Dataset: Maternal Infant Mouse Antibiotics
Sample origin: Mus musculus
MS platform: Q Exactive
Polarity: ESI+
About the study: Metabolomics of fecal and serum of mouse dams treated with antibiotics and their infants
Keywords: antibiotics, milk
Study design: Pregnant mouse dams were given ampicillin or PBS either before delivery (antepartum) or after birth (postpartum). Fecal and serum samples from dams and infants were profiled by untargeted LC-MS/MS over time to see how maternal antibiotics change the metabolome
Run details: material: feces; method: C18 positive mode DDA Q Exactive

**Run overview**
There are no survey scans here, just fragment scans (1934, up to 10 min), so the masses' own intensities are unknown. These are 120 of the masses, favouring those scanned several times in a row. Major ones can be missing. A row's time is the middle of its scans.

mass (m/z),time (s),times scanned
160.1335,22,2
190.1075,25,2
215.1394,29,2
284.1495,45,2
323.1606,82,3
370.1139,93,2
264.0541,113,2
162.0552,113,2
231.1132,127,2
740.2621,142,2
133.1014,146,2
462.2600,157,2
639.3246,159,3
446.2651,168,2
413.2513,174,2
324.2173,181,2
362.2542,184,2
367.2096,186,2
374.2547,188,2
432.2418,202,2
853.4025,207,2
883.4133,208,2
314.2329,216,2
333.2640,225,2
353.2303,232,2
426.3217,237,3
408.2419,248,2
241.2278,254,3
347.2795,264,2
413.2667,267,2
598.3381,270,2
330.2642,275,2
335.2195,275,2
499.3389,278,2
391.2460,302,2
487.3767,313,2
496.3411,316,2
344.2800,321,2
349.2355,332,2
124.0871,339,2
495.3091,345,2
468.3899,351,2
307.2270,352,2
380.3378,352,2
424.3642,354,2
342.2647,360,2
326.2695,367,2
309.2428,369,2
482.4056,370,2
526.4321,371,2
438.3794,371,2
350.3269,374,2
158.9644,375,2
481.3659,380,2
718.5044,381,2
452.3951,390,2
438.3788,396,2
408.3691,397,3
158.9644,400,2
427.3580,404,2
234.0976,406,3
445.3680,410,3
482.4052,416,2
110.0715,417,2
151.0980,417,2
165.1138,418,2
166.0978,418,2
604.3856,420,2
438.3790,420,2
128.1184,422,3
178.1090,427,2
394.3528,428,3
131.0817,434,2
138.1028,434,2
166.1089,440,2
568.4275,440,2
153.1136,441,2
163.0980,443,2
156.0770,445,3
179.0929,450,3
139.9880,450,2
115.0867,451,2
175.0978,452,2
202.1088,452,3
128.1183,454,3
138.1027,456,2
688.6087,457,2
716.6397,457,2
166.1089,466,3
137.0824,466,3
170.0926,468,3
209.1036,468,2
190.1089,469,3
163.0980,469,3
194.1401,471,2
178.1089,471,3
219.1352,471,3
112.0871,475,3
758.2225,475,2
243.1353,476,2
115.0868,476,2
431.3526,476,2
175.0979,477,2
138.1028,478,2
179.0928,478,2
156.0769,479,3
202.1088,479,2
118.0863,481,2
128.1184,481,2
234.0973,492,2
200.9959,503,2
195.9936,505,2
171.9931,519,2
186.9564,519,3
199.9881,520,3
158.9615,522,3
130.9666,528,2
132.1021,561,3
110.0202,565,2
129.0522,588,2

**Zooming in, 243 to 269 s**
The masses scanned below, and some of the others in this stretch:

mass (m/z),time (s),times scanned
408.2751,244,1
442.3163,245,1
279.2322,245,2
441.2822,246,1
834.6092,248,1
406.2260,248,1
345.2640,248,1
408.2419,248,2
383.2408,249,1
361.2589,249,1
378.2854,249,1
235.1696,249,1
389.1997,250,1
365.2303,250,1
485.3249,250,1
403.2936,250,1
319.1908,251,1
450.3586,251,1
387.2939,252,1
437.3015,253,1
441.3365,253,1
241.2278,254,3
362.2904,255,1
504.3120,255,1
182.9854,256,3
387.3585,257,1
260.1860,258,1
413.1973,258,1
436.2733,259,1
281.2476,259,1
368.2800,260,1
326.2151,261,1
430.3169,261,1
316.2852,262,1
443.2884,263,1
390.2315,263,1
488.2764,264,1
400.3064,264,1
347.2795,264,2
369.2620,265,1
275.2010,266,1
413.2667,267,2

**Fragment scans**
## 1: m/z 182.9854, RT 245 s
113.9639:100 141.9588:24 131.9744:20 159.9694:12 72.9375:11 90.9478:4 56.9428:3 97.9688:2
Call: Likely inorganic or metal-containing ion. (p = 0.80)

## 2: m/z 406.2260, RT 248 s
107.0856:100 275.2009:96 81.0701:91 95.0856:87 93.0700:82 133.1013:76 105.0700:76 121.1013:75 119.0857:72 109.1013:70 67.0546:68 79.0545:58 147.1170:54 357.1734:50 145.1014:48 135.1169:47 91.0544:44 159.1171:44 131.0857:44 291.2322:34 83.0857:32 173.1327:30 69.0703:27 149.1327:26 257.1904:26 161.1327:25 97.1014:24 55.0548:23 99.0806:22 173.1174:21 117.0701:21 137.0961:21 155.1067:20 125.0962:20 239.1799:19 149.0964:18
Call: Low-mass fragments fit 133.1013 C10H13+, 107.0856 C8H11+, 95.0856 C7H11+, 93.0700 C7H9+, 81.0701 C6H9+. Tentative formulas, best first: C19H36NO6S+ 0.49; C22H33ClN3O2+ 0.14. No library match.

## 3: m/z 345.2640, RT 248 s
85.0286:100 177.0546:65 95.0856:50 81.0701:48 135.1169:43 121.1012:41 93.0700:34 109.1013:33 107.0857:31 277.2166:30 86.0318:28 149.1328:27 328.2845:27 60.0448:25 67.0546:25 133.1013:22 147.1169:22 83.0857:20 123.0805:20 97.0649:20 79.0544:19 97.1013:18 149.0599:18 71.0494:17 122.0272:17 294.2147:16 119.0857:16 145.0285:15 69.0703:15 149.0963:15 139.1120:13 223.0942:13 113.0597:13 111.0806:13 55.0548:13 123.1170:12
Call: Likely formula C19H36O5 ([M+H]+, ion C19H37O5+). (p = 0.90)

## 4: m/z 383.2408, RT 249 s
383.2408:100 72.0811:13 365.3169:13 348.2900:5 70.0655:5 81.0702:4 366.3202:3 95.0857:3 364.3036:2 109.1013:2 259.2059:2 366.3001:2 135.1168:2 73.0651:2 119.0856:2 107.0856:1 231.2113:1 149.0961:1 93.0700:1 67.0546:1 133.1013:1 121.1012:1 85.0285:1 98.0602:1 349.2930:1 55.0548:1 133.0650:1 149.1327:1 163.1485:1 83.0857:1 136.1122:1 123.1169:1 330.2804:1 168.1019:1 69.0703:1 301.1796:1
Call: Low-mass fragments fit 109.1013 C8H13+, 95.0857 C7H11+, 81.0702 C6H9+, 72.0811 C4H10N+, 70.0655 C4H8N+. Possible markers: 70.0655 (proline immonium). Formula: undetermined. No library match.

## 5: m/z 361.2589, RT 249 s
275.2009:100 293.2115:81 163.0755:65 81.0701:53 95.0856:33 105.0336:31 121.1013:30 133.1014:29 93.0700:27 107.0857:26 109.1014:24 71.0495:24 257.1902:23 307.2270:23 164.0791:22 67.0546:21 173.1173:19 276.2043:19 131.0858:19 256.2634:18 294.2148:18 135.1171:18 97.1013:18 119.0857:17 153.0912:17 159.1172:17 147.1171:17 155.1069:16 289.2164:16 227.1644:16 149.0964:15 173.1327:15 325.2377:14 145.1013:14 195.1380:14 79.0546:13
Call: Losses from the precursor: 2 H2O to 325.2377, 3 H2O to 307.2270. A weak lead: FA 18:1;O4 methyl ester, C19H36O6, [M+H]+. (p = 0.58)

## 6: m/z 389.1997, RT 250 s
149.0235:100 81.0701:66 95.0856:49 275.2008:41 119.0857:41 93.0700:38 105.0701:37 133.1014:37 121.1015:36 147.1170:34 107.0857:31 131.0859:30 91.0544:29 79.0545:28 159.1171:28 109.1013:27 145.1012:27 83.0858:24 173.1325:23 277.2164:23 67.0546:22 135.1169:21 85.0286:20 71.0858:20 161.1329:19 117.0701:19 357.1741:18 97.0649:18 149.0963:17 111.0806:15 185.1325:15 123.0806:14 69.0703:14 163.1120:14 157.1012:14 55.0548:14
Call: Losses from the precursor: CH4O to 357.1741. Tentative formulas, best first: C22H30ClN2O2+ 0.56. Top candidate: [M+H]+ of C22H29ClN2O2. If C22H30ClN2O2+: fragments: 95.0856 C7H11+, 81.0701 C6H9+. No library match.

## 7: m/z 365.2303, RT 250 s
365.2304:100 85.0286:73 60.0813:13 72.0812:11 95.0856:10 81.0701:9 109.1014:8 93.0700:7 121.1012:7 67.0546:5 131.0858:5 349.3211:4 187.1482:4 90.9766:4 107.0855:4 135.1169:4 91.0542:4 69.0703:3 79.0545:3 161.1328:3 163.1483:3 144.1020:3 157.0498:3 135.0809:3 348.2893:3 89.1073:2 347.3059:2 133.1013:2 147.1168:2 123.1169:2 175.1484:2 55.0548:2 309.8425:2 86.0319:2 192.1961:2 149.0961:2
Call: Best ion formula, uncertain: C19H34NaO5+. Another ion of the same compound would help confirm this. (p = 0.52)

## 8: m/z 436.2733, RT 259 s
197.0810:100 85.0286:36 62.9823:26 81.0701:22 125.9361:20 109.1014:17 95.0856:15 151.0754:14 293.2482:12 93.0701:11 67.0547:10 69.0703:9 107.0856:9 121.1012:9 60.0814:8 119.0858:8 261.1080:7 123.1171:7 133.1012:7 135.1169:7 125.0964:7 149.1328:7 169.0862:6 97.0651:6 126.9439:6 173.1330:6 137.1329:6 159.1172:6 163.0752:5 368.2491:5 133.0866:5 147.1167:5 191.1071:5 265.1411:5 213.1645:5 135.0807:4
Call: Tentative formulas, best first: C21H42NO6S+ 0.63. If C21H42NO6S+: fragment formulas: 197.0810 C10H13O4+, 109.1014 C8H13+, 85.0286 C4H5O2+, 81.0701 C6H9+. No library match.

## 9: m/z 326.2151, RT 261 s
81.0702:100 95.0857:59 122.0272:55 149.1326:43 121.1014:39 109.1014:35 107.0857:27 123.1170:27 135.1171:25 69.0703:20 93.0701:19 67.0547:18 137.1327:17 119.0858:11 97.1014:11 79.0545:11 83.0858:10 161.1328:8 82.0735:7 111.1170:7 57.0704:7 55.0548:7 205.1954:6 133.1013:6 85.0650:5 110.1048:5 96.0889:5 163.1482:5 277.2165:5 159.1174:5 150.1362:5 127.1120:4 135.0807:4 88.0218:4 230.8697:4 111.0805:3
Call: Fragment formulas: 149.1326 C11H17+, 122.0272 C3H8NO2S+, 121.1014 C9H13+, 109.1014 C8H13+, 95.0857 C7H11+, 81.0702 C6H9+. [M+H]+ of C18H31NO2S; best candidate, uncertain: S-farnesylcysteine, CC(C)=CCCC(C)=CCCC(C)=CCSCC(N)C(=O)O. (p = 0.69). Likely class: Prenol lipids.
Possible structures for C18H31NO2S [M+H]+ (probability):
  S-farnesylcysteine, CC(C)=CCCC(C)=CCCC(C)=CCSCC(N)C(=O)O: 69%
  CC(C)=CCCC(C)=CCCC(C)=CCNC(CS)C(=O)O: 8%
  something else: 23%

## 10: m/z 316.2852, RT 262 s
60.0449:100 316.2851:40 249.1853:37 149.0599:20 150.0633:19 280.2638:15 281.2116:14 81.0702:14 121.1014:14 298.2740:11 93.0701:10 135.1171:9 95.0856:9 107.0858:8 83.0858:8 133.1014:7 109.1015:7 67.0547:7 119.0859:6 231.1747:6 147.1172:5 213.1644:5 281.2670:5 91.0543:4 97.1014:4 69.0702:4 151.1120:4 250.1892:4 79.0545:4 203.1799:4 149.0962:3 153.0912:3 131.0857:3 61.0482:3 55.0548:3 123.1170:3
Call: Losses from the precursor: H2O to 298.2740, 2 H2O to 280.2638. Likely formula C18H37NO3 ([M+H]+, ion C18H38NO3+). (p = 0.71)

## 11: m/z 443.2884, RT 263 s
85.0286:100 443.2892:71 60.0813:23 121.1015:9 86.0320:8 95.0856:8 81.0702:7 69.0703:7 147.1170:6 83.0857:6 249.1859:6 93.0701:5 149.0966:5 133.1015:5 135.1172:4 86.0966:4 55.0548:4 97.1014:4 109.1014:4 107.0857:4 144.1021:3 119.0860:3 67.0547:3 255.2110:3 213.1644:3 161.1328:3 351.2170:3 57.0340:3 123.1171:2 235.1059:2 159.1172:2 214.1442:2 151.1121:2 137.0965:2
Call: Low-mass fragments fit 121.1015 C9H13+, 95.0856 C7H11+, 85.0286 C4H5O2+, 81.0702 C6H9+, 60.0813 C3H10N+. Possible markers: 85.0286 (the acylcarnitine marker). Tentative formulas, best first: C19H44N2O7P+ 0.29. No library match.

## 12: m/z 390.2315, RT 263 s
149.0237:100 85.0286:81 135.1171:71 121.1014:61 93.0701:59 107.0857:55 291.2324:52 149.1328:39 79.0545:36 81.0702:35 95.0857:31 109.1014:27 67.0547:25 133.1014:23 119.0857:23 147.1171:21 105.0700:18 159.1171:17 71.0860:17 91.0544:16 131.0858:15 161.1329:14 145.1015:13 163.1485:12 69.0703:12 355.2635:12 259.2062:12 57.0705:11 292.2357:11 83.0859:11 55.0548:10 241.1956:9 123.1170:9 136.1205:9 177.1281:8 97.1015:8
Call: Best ion formula, uncertain: C19H36NO5S+. Another ion of the same compound would help confirm this. (p = 0.59)

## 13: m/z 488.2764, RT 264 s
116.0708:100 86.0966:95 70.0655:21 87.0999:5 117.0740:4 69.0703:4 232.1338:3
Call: Assigned ions: 116.0708 C5H10NO2+, 86.0966 C5H12N+, 70.0655 C4H8N+. Best ion formula, uncertain: C26H38N3O6+. (p = 0.88)

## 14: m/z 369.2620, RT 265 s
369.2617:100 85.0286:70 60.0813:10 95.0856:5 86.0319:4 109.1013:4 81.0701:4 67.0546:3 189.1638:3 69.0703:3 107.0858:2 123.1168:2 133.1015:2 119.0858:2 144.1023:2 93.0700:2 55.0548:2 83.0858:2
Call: Best ion formula, uncertain: C19H38NaO5+. (p = 0.54)

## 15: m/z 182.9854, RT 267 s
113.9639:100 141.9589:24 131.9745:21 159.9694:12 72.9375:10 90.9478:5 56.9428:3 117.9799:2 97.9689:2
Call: Likely inorganic or metal-containing ion. (p = 0.80)

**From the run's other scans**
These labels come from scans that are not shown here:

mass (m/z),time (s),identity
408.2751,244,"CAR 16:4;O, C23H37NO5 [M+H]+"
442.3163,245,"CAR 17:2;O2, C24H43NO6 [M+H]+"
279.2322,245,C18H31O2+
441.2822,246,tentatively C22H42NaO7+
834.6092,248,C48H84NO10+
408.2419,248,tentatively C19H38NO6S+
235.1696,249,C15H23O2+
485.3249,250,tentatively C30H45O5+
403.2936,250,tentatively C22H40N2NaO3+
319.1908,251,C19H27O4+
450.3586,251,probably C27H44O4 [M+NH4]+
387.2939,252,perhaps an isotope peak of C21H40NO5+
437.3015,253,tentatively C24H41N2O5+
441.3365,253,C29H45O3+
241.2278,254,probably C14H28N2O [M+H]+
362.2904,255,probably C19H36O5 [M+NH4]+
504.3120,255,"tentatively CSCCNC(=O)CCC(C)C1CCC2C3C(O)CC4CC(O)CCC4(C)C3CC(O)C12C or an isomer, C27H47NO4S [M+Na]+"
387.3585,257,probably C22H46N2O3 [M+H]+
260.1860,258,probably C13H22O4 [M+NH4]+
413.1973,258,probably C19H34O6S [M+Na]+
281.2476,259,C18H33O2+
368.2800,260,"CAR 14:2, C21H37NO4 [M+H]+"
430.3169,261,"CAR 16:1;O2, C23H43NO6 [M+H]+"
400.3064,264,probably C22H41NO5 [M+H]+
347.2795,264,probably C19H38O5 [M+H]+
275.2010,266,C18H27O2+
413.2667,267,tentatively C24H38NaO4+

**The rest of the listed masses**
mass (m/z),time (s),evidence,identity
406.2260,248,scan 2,not assigned
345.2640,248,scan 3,probably C19H36O5 [M+H]+
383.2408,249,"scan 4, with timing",probably [M+Na]+ of the molecule that gives 361.2589 (tentatively FA 18:1;O4 methyl ester)
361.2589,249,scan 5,"tentatively FA 18:1;O4 methyl ester, C19H36O6 [M+H]+"
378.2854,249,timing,probably [M+NH4]+ of the molecule that gives 361.2589 (tentatively FA 18:1;O4 methyl ester)
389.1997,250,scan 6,not assigned
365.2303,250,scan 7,tentatively C19H34NaO5+
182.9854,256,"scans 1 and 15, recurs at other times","probably an inorganic or metal-containing ion (perhaps background, or a peak's tail)"
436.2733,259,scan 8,not assigned
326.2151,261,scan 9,"tentatively S-farnesylcysteine, C18H31NO2S [M+H]+"
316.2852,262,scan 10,probably C18H37NO3 [M+H]+
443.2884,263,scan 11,not assigned
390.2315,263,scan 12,tentatively C19H36NO5S+
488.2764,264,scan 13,tentatively C26H38N3O6+
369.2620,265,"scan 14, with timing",probably [M+Na]+ of the molecule that gives 347.2795 (C19H38O5)

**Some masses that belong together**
- At 249 s, 3 masses probably come from one molecule, tentatively FA 18:1;O4 methyl ester (C19H36O6): 361.2589 [M+H]+, 383.2408 [M+Na]+ and 378.2854 [M+NH4]+.
- At 264 s, 2 masses probably come from one molecule, C19H38O5: 347.2795 [M+H]+ and 369.2620 [M+Na]+.